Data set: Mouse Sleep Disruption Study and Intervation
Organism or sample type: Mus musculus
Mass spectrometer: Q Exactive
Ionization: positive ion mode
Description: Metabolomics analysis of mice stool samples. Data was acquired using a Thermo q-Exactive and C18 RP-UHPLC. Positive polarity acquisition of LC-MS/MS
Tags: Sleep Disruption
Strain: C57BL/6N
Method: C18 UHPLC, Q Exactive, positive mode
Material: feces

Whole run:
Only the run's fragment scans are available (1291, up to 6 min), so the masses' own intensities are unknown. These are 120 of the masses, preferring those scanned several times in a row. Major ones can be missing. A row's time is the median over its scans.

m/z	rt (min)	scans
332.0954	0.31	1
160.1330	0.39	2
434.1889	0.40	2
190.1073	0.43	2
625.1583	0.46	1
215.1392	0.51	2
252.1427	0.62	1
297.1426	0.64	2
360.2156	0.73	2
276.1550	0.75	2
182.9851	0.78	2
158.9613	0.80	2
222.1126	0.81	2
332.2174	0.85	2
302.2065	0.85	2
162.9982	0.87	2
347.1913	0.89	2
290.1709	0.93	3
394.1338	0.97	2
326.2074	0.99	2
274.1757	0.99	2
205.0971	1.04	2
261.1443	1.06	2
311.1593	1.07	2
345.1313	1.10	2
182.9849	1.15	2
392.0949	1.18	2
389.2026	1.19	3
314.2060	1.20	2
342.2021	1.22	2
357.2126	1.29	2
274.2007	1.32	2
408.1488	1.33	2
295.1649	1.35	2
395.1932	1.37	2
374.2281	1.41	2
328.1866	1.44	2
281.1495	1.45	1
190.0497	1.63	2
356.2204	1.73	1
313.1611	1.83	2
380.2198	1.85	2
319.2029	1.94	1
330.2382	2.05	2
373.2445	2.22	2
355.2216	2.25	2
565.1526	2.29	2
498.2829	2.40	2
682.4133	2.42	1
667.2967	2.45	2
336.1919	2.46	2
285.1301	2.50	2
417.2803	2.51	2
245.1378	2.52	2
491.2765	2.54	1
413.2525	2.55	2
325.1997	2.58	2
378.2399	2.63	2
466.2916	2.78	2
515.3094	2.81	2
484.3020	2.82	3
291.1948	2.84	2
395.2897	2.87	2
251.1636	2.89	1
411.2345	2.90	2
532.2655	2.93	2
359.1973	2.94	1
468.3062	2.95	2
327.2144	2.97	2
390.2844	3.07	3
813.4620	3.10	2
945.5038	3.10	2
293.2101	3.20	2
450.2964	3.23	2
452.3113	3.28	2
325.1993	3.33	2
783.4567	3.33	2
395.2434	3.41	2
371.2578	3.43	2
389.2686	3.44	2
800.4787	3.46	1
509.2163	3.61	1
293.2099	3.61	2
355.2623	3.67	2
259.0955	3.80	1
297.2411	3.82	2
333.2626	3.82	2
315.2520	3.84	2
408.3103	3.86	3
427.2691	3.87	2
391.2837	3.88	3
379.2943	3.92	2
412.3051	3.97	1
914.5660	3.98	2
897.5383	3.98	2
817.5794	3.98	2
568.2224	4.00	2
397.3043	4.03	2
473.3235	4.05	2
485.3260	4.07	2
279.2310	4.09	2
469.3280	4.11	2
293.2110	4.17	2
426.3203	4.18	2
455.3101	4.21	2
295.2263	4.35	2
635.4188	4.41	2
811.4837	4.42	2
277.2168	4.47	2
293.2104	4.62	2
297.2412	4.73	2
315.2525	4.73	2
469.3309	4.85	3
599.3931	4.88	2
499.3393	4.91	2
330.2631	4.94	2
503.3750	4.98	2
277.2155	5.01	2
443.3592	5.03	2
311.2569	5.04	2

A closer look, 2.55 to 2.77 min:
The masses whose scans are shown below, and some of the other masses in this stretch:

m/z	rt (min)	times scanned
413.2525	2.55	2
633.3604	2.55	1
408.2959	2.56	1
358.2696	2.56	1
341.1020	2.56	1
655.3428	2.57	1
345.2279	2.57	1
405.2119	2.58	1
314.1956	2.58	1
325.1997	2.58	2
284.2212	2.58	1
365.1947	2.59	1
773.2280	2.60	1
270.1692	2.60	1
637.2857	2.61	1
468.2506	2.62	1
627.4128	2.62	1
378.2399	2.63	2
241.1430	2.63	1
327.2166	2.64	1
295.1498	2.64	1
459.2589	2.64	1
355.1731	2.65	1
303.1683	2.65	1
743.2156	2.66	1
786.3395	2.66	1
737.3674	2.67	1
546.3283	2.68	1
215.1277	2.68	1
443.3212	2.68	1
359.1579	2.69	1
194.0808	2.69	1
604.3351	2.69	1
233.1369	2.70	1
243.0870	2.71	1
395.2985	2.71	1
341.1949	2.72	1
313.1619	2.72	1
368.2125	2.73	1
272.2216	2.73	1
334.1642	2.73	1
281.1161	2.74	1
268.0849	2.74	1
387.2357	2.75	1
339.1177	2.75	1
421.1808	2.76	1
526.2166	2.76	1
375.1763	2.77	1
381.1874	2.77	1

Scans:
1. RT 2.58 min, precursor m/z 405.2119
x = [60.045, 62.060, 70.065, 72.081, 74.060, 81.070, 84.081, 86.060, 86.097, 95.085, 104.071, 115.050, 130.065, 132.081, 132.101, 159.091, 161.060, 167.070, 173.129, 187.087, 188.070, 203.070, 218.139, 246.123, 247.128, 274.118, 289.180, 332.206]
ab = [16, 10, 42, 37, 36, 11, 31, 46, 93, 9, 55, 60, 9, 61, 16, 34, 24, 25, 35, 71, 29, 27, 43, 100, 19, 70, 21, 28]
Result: Likely formula C20H28N4O5 ([M+H]+, ion C20H29N4O5+). Estimated probability 0.95.
Annotated peaks: 60.045: C2H6NO+; 62.060: C2H8NO+; 70.065: C4H8N+; 72.081: C4H10N+; 74.060: C3H8NO+; 81.070: C6H9+; 84.081: C5H10N+; 86.060: C4H8NO+; 86.097: C5H12N+; 95.085: C7H11+; 104.071: C4H10NO2+; 115.050: C4H7N2O2+; 130.065: C9H8N+; 132.081: C9H10N+; 132.101: C6H14NO2+; 159.091: C10H11N2+; 161.060: C10H9O2+; 167.070: C9H11O3+; 173.129: C8H17N2O2+; 187.087: C11H11N2O+; 188.070: C11H10NO2+; 203.070: C12H11O3+; 218.139: C10H20NO4+; 246.123: C13H16N3O2+; 274.118: C14H16N3O3+; 289.180: C18H25O3+
Possible structures for C20H28N4O5 [M+H]+ (probability): CCC(C)C(NC(=O)C(Cc1c[nH]c2ccccc12)NC(=O)C(N)CO)C(=O)O 0.22; CC(C)CC(NC(=O)C(Cc1c[nH]c2ccccc12)NC(=O)C(N)CO)C(=O)O 0.09; none of these 0.69

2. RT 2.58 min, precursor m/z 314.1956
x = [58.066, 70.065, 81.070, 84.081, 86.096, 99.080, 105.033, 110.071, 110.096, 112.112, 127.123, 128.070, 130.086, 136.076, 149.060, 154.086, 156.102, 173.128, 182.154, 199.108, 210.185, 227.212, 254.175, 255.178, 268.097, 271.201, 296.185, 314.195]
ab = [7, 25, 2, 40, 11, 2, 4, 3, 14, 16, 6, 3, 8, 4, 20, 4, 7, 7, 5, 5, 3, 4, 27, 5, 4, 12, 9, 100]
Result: Ranked ion formulas (unconfirmed): C16H28NO5+ 0.88. Top candidate: [M+H]+ of C16H27NO5. If C16H28NO5+: assigned product ions: 296.185 C16H26NO4+, 254.175 C14H24NO3+, 210.185 C13H24NO+, 182.154 C11H20NO+, 156.102 C8H14NO2+, 154.086 C8H12NO2+, 149.060 C9H9O2+, 136.076 C8H10NO+, 130.086 C6H12NO2+, 128.070 C6H10NO2+, 112.112 C7H14N+, 110.096 C7H12N+, 105.033 C7H5O+, 99.080 C6H11O+, 86.096 C5H12N+, 84.081 C5H10N+, 81.070 C6H9+, 70.065 C4H8N+, 58.066 C3H8N+. Losses from the precursor: H2O to 296.185, C2H4O2 to 254.175, C5H8O4 to 182.154.

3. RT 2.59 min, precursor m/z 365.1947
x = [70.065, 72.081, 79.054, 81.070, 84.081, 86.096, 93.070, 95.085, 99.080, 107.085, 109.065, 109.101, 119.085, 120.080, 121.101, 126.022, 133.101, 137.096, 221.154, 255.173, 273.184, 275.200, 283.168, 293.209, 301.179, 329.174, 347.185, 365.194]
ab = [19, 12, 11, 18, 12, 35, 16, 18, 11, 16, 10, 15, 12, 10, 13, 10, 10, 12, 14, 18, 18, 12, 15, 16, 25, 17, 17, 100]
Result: Losses from the precursor: H2O to 347.185, 2 H2O to 329.174, CH2O2 + H2O to 301.179. Small ions: 133.101 C10H13+, 120.080 C8H10N+, 119.085 C9H11+, 109.101 C8H13+, 107.085 C8H11+, 95.085 C7H11+, 93.070 C7H9+, 86.096 C5H12N+, 84.081 C5H10N+, 81.070 C6H9+, 79.054 C6H7+, 72.081 C4H10N+, 70.065 C4H8N+. Commonly read as 120.080 (phenylalanine immonium), 86.096 (leucine or isoleucine immonium), 84.081 (lysine or pipecolate immonium), though other structures fit.

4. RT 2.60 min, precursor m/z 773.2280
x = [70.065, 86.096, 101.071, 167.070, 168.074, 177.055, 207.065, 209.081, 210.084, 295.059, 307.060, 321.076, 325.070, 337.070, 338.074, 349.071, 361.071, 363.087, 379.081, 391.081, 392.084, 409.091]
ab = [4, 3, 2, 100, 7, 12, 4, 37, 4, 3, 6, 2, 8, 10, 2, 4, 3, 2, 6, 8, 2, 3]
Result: Tentative composition C37H41O18+. Estimated probability 0.89.
Annotated peaks: 167.070: C9H11O3+; 177.055: C10H9O3+; 209.081: C11H13O4+; 307.060: C18H11O5+; 325.070: C18H13O6+; 337.070: C19H13O6+; 379.081: C21H15O7+; 391.081: C22H15O7+

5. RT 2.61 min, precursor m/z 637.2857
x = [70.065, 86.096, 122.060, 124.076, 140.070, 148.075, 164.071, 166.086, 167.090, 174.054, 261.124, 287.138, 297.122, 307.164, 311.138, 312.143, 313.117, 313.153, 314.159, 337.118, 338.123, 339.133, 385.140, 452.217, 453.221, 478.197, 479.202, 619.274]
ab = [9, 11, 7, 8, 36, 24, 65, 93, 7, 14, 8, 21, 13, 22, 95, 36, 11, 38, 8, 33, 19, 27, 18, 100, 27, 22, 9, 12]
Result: Tentative composition C33H41N4O9+. Estimated probability 0.74.
Annotated peaks: 70.065: C4H8N+; 86.096: C5H12N+; 122.060: C7H8NO+; 124.076: C7H10NO+; 140.070: C7H10NO2+; 148.075: C9H10NO+; 164.071: C9H10NO2+; 166.086: C9H12NO2+; 174.054: C10H8NO2+; 261.124: C14H17N2O3+; 287.138: C16H19N2O3+; 297.122: C17H17N2O3+; 307.164: C16H23N2O4+; 311.138: C18H19N2O3+; 313.117: C17H17N2O4+; 313.153: C18H21N2O3+; 337.118: C19H17N2O4+; 338.123: C16H20NO7+; 339.133: C19H19N2O4+; 385.140: C20H21N2O6+; 452.217: C25H30N3O5+; 478.197: C26H28N3O6+; 619.274: C33H39N4O8+ loss of H2O

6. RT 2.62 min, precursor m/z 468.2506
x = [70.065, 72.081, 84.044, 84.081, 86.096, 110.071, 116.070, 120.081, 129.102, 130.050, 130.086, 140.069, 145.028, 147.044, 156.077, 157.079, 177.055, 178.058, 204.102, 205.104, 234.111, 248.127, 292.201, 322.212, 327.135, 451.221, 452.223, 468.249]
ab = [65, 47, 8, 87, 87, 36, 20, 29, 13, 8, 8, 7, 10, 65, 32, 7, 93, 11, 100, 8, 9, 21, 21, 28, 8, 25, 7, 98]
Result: [M+H]+ of C26H33N3O5; a weak lead is COc1cc(C=CC(=O)N(CCCCN)CCCNC(=O)C=Cc2ccc(O)cc2)ccc1O or something close to it. Estimated probability 0.52.
Annotated peaks: 70.065: C4H8N+; 72.081: C4H10N+; 84.044: C4H6NO+; 84.081: C5H10N+; 86.096: C5H12N+; 110.071: C5H8N3+; 116.070: C5H10NO2+; 120.081: C8H10N+; 129.102: C6H13N2O+; 130.050: C5H8NO3+; 130.086: C6H12NO2+; 145.028: C9H5O2+; 147.044: C9H7O2+; 156.077: C6H10N3O2+; 177.055: C10H9O3+; 204.102: C12H14NO2+; 234.111: C13H16NO3+; 248.127: C14H18NO3+; 292.201: C16H26N3O2+; 322.212: C17H28N3O3+; 327.135: C18H19N2O4+; 451.221: C26H31N2O5+ loss of NH3; 468.249: C26H34N3O5+ precursor
Possible structures for C26H33N3O5 [M+H]+ (probability): COc1cc(C=CC(=O)N(CCCCN)CCCNC(=O)C=Cc2ccc(O)cc2)ccc1O 0.08; COc1cc(C=CC(=O)NCCCCNCCCNC(=O)C=Cc2ccc(O)cc2)ccc1O 0.07; COc1cc(C=CC(=O)NCCCN(CCCCN)C(=O)C=Cc2ccc(O)cc2)ccc1O 0.06; COc1cc(C=CC(=O)NCCCNCCCCNC(=O)C=Cc2ccc(O)cc2)ccc1O 0.06; none of these 0.73

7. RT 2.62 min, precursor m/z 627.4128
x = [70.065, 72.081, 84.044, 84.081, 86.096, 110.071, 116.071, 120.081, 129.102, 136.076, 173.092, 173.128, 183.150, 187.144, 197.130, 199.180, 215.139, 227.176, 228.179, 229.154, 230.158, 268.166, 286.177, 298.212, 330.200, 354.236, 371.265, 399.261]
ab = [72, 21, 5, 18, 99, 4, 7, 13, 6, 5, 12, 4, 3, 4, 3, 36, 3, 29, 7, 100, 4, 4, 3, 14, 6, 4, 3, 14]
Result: Small ions: 173.092 C7H13N2O3+, 120.081 C8H10N+, 116.071 C5H10NO2+, 86.096 C5H12N+, 84.081 C5H10N+, 72.081 C4H10N+, 70.065 C4H8N+. Commonly read as 86.096 (leucine or isoleucine immonium), 84.081 (lysine or pipecolate immonium), 70.065 (proline immonium), though other structures fit.

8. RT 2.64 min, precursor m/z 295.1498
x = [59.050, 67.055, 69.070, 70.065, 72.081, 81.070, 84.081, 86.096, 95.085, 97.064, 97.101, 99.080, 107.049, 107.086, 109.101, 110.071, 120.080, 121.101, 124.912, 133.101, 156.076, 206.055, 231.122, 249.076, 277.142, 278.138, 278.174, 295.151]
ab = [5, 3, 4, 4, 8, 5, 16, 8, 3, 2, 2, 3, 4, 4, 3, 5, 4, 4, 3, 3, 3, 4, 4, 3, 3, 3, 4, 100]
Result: Ranked ion formulas (unconfirmed): C11H23N2O7+ 0.70. Top candidate: [M+H]+ of C11H22N2O7. If C11H23N2O7+: assigned ions: 133.101 C10H13+, 120.080 C8H10N+, 109.101 C8H13+, 107.086 C8H11+, 107.049 C7H7O+, 99.080 C6H11O+, 97.101 C7H13+, 97.064 C6H9O+, 95.085 C7H11+, 86.096 C5H12N+, 84.081 C5H10N+, 81.070 C6H9+, 72.081 C4H10N+, 70.065 C4H8N+, 69.070 C5H9+, 67.055 C5H7+, 59.050 C3H7O+.

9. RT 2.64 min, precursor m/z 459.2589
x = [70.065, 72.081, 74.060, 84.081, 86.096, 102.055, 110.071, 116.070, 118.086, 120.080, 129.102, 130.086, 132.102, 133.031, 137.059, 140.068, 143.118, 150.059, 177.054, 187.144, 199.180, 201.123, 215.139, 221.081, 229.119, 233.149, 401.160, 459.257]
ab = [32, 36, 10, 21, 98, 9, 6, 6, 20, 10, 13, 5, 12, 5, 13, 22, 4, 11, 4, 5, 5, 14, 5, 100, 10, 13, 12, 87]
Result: Tentative composition C24H35N4O5+. The call may need more than this one scan. Estimated probability 0.66.
Annotated peaks: 70.065: C4H8N+; 72.081: C4H10N+; 74.060: C3H8NO+; 84.081: C5H10N+; 86.096: C5H12N+; 102.055: C4H8NO2+; 110.071: C5H8N3+; 116.070: C5H10NO2+; 118.086: C5H12NO2+; 120.080: C8H10N+; 129.102: C6H13N2O+; 130.086: C6H12NO2+; 132.102: C6H14NO2+; 137.059: C8H9O2+; 143.118: C7H15N2O+; 177.054: C10H9O3+; 187.144: C9H19N2O2+; 199.180: C11H23N2O+; 201.123: C9H17N2O3+; 215.139: C10H19N2O3+; 229.119: C10H17N2O4+; 233.149: C10H21N2O4+; 459.257: C24H35N4O5+ precursor
Possible structures for C24H34N4O5 [M+H]+ (probability): CC(C)C(N)C(=O)N1CCCC1C(=O)N1CCCC1C(=O)NC(Cc1ccccc1)C(=O)O (in silico) 0.14; none of these 0.86

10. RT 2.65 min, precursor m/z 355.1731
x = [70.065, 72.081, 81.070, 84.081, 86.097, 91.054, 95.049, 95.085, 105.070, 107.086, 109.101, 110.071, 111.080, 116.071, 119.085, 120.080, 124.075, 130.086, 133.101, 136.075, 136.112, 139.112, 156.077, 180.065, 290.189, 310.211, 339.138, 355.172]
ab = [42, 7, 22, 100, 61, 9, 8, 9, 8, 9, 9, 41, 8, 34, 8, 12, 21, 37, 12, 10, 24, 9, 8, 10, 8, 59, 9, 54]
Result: Small ions: 136.112 C9H14N+, 133.101 C10H13+, 120.080 C8H10N+, 119.085 C9H11+, 116.071 C5H10NO2+, 109.101 C8H13+, 107.086 C8H11+, 105.070 C8H9+, 95.085 C7H11+, 91.054 C7H7+, 86.097 C5H12N+, 84.081 C5H10N+, 81.070 C6H9+, 72.081 C4H10N+, 70.065 C4H8N+. Commonly read as 86.097 (leucine or isoleucine immonium), 84.081 (lysine or pipecolate immonium), 70.065 (proline immonium), though other structures fit.

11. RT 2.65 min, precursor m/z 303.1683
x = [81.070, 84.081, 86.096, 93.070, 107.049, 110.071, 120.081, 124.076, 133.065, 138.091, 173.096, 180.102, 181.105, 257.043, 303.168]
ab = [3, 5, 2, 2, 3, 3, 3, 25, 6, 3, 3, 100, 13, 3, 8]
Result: Tentative composition C17H23N2O3+. Estimated probability 0.53.
Annotated peaks: 84.081: C5H10N+; 124.076: C7H10NO+; 133.065: C9H9O+; 180.102: C10H14NO2+; 303.168: C17H23N2O3+ precursor

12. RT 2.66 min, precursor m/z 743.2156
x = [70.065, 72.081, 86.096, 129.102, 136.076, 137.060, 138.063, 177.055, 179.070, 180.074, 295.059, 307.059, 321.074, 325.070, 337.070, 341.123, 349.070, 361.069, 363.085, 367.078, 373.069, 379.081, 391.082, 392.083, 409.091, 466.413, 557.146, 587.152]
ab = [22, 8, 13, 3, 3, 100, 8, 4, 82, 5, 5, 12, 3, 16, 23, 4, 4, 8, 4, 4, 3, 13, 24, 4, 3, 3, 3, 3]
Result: Small ions: 86.096 C5H12N+, 72.081 C4H10N+, 70.065 C4H8N+. Commonly read as 70.065 (proline immonium), though other structures fit.

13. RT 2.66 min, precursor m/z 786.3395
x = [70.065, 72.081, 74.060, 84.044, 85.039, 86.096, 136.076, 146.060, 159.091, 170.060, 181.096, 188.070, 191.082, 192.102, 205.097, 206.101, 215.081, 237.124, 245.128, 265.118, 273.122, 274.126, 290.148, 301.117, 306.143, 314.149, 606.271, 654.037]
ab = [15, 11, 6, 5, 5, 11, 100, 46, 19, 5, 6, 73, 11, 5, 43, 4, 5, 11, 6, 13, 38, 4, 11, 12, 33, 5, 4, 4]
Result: Small ions: 159.091 C10H11N2+, 86.096 C5H12N+, 85.039 C3H5N2O+, 84.044 C4H6NO+, 74.060 C3H8NO+, 72.081 C4H10N+, 70.065 C4H8N+. Commonly read as 159.091 (tryptophan immonium), though other structures fit.

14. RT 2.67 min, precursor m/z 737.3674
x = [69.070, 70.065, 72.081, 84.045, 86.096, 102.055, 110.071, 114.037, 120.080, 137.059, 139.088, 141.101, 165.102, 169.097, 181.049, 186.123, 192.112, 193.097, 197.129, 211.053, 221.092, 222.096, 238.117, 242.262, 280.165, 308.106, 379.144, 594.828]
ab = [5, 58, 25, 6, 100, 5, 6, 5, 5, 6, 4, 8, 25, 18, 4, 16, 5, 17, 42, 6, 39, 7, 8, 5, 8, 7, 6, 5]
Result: Small ions: 102.055 C4H8NO2+, 86.096 C5H12N+, 84.045 C4H6NO+, 72.081 C4H10N+, 70.065 C4H8N+. Commonly read as 86.096 (leucine or isoleucine immonium), 70.065 (proline immonium), though other structures fit.

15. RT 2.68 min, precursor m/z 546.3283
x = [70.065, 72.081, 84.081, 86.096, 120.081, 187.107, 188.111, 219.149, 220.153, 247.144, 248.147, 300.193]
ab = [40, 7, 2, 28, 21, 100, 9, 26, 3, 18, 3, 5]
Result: Likely formula C28H43N5O6 ([M+H]+, ion C28H44N5O6+). Estimated probability 0.89.
Annotated peaks: 70.065: C4H8N+; 72.081: C4H10N+; 86.096: C5H12N+; 120.081: C8H10N+; 187.107: C8H15N2O3+; 219.149: C13H19N2O+; 247.144: C14H19N2O2+

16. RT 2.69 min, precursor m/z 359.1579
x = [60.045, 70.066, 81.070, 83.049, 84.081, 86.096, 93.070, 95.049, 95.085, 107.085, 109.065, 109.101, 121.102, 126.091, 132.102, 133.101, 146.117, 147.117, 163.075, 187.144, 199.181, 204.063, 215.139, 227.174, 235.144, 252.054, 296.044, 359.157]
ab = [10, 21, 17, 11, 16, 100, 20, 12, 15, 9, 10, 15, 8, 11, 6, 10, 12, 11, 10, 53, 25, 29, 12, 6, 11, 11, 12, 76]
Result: Likely formula C17H24N2O5 ([M+Na]+, ion C17H24N2NaO5+). This scan alone may not settle the call. Estimated probability 0.73.
Annotated peaks: 60.045: C2H6NO+; 70.066: C4H8N+; 81.070: C6H9+; 83.049: C5H7O+; 84.081: C5H10N+; 86.096: C5H12N+; 93.070: C7H9+; 95.049: C6H7O+; 95.085: C7H11+; 107.085: C8H11+; 109.065: C7H9O+; 109.101: C8H13+; 126.091: C7H12NO+; 132.102: C6H14NO2+; 133.101: C10H13+; 146.117: C7H16NO2+; 147.117: C11H15+; 163.075: C10H11O2+; 187.144: C9H19N2O2+; 204.063: C9H11NNaO3+; 215.139: C10H19N2O3+; 359.157: C17H24N2NaO5+ precursor

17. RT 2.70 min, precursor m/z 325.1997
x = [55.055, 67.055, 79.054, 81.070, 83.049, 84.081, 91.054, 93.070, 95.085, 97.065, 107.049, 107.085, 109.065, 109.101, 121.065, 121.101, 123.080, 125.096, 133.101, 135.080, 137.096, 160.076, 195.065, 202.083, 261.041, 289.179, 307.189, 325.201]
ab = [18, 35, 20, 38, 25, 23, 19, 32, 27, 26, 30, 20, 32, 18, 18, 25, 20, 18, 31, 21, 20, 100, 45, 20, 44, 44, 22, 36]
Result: Losses from the precursor: H2O to 307.189, 2 H2O to 289.179. Small ions: 133.101 C10H13+, 109.101 C8H13+, 107.085 C8H11+, 95.085 C7H11+, 93.070 C7H9+, 91.054 C7H7+, 84.081 C5H10N+, 83.049 C5H7O+, 81.070 C6H9+, 79.054 C6H7+, 67.055 C5H7+, 55.055 C4H7+. Commonly read as 91.054 (benzyl or tropylium), 84.081 (lysine or pipecolate immonium), though other structures fit.

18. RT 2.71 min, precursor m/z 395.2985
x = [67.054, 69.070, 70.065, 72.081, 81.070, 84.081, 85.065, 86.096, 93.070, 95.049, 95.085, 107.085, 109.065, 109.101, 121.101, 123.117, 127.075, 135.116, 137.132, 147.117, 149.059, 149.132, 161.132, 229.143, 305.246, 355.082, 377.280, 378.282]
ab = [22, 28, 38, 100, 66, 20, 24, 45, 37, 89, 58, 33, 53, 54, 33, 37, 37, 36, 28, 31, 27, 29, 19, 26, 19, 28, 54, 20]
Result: Small ions: 161.132 C12H17+, 149.132 C11H17+, 147.117 C11H15+, 137.132 C10H17+, 135.116 C10H15+, 123.117 C9H15+, 109.101 C8H13+, 107.085 C8H11+, 95.085 C7H11+, 93.070 C7H9+, 86.096 C5H12N+, 84.081 C5H10N+, 81.070 C6H9+, 72.081 C4H10N+, 70.065 C4H8N+, 69.070 C5H9+, 67.054 C5H7+. Commonly read as 86.096 (leucine or isoleucine immonium), 84.081 (lysine or pipecolate immonium), 70.065 (proline immonium), though other structures fit.

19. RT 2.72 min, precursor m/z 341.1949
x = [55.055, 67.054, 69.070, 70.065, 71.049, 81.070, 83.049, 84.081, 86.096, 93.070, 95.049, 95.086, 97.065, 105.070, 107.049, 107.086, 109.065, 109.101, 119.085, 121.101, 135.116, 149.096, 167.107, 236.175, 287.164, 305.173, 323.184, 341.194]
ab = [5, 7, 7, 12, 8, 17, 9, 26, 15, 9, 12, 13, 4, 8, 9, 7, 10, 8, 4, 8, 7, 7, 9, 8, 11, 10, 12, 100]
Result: Losses from the precursor: H2O to 323.184, 2 H2O to 305.173, 3 H2O to 287.164. Small ions: 135.116 C10H15+, 119.085 C9H11+, 109.101 C8H13+, 109.065 C7H9O+, 107.086 C8H11+, 105.070 C8H9+, 95.086 C7H11+, 93.070 C7H9+, 86.096 C5H12N+, 84.081 C5H10N+, 83.049 C5H7O+, 81.070 C6H9+, 71.049 C4H7O+, 70.065 C4H8N+, 69.070 C5H9+, 67.054 C5H7+, 55.055 C4H7+. Commonly read as 86.096 (leucine or isoleucine immonium), 84.081 (lysine or pipecolate immonium), 70.065 (proline immonium), though other structures fit.

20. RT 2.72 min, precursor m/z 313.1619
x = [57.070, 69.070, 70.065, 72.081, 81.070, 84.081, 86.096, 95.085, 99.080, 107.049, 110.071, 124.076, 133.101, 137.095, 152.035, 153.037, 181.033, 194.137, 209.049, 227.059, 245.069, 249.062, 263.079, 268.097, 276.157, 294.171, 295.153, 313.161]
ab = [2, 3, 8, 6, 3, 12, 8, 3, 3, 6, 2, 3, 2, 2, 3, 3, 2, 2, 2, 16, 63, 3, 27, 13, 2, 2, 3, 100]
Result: Small ions: 86.096 C5H12N+, 84.081 C5H10N+, 81.070 C6H9+, 72.081 C4H10N+, 70.065 C4H8N+, 69.070 C5H9+. Commonly read as 84.081 (lysine or pipecolate immonium), though other structures fit.

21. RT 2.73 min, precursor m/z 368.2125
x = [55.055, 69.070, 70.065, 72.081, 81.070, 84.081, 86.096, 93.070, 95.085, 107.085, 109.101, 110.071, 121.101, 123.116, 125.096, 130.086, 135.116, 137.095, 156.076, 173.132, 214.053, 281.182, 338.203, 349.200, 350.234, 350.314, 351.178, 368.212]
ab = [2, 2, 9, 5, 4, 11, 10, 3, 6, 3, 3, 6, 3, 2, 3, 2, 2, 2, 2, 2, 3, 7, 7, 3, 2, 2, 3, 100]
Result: [M+H]+ of C22H26FN3O; best candidate, uncertain: CN(C)C1CCN(CCCOc2ccc(-c3ccc(C#N)cc3)cc2F)C1. Estimated probability 0.50.
Annotated peaks: 55.055: C4H7+; 69.070: C5H9+; 70.065: C4H8N+; 72.081: C4H10N+; 81.070: C6H9+; 84.081: C5H10N+; 86.096: C5H12N+; 93.070: C7H9+; 95.085: C7H11+; 107.085: C8H11+; 109.101: C8H13+; 110.071: C5H8N3+; 123.116: C9H15+; 125.096: C8H13O+; 135.116: C10H15+; 137.095: C9H13O+; 173.132: C13H17+; 214.053: C12H7FN2O+•; 338.203: C21H25FN3+ loss of CH2O; 368.212: C22H27FN3O+ precursor
Possible structures for C22H26FN3O [M+H]+ (probability): CN(C)C1CCN(CCCOc2ccc(-c3ccc(C#N)cc3)cc2F)C1 0.50; none of these 0.50

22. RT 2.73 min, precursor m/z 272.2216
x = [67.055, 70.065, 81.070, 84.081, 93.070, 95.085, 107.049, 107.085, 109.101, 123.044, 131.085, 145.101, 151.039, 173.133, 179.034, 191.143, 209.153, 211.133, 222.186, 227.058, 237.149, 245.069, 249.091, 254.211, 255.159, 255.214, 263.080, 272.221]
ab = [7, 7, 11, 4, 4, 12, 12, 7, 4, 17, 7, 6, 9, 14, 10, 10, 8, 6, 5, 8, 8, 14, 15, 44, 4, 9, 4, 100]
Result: Tentative composition C15H30NO3+. Estimated probability 0.78.
Annotated peaks: 67.055: C5H7+; 81.070: C6H9+; 93.070: C7H9+; 95.085: C7H11+; 107.049: C7H7O+; 107.085: C8H11+; 109.101: C8H13+; 123.044: C7H7O2+; 131.085: C10H11+; 145.101: C11H13+; 173.133: C13H17+; 191.143: C13H19O+; 209.153: C13H21O2+; 222.186: C14H24NO+; 254.211: C15H28NO2+ loss of H2O; 272.221: C15H30NO3+ precursor

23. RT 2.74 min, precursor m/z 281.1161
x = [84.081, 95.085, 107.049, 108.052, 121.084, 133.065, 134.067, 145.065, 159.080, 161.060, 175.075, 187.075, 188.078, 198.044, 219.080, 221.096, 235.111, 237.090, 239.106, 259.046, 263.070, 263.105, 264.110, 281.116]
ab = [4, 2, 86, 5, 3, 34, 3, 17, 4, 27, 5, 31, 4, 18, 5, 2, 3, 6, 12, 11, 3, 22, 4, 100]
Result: The ion is C18H17O3+. Estimated probability 1.00.
Annotated peaks: 107.049: C7H7O+; 133.065: C9H9O+; 145.065: C10H9O+; 159.080: C11H11O+; 161.060: C10H9O2+; 175.075: C11H11O2+; 187.075: C12H11O2+ loss of C6H6O; 219.080: C16H11O+ loss of C2H6O2; 237.090: C16H13O2+ loss of C2H4O; 239.106: C16H15O2+ loss of C2H2O; 263.105: C18H15O2+ loss of H2O; 281.116: C18H17O3+ precursor
Possible structures (probability): Enterolactone, O=C1OCC(Cc2cccc(O)c2)C1Cc1cccc(O)c1 as [M+H-H2O]+ 0.24; O=CC(=Cc1ccc(O)cc1)CC=Cc1ccc(O)cc1 as [M+H]+ 0.09; none of these 0.67

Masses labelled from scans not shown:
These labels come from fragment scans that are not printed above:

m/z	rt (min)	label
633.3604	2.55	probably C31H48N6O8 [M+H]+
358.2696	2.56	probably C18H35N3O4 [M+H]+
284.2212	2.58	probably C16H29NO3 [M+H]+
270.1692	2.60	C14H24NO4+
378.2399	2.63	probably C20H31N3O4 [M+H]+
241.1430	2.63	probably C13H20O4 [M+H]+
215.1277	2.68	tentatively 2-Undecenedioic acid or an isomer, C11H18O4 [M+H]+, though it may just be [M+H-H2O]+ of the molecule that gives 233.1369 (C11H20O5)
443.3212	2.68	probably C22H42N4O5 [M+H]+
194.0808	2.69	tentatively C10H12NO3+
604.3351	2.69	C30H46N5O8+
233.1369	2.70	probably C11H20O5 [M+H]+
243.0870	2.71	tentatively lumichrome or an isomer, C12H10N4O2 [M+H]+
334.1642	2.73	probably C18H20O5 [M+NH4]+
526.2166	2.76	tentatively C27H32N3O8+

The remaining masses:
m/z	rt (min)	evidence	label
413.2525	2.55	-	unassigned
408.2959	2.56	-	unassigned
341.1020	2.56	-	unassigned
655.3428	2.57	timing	probably [M+Na]+ of the molecule that gives 633.3604 (C31H48N6O8)
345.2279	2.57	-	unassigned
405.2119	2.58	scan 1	probably C20H28N4O5 [M+H]+
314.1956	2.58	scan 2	unassigned
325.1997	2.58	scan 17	unassigned
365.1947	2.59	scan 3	unassigned
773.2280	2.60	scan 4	tentatively C37H41O18+
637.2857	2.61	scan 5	tentatively C33H41N4O9+
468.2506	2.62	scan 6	tentatively COc1cc(C=CC(=O)N(CCCCN)CCCNC(=O)C=Cc2ccc(O)cc2)ccc1O or an isomer, C26H33N3O5 [M+H]+
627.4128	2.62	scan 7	unassigned
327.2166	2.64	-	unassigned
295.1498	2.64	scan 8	unassigned
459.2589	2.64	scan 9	tentatively C24H35N4O5+
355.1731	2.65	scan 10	unassigned
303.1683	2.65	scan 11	tentatively C17H23N2O3+
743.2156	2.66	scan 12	unassigned
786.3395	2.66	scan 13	unassigned
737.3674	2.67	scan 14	unassigned
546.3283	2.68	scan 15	probably C28H43N5O6 [M+H]+
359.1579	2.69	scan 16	probably C17H24N2O5 [M+Na]+
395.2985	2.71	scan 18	unassigned
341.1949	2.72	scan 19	unassigned
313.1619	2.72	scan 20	unassigned
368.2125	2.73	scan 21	tentatively CN(C)C1CCN(CCCOc2ccc(-c3ccc(C#N)cc3)cc2F)C1, C22H26FN3O [M+H]+
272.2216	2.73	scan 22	tentatively C15H30NO3+
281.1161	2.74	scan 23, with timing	probably [M+H-2H2O]+ of the molecule that gives 334.1642 (C18H20O5)
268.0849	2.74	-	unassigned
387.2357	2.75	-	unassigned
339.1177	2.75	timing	probably [M+Na]+ of the molecule that gives 334.1642 (C18H20O5)
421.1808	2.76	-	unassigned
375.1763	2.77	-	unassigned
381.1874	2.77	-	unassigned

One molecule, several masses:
- At 2.55 min, 2 masses probably come from one molecule, C31H48N6O8: 633.3604 [M+H]+ and 655.3428 [M+Na]+.
- At 2.73 min, 3 masses probably come from one molecule, C18H20O5: 334.1642 [M+NH4]+, 339.1177 [M+Na]+ and 281.1161 [M+H-2H2O]+.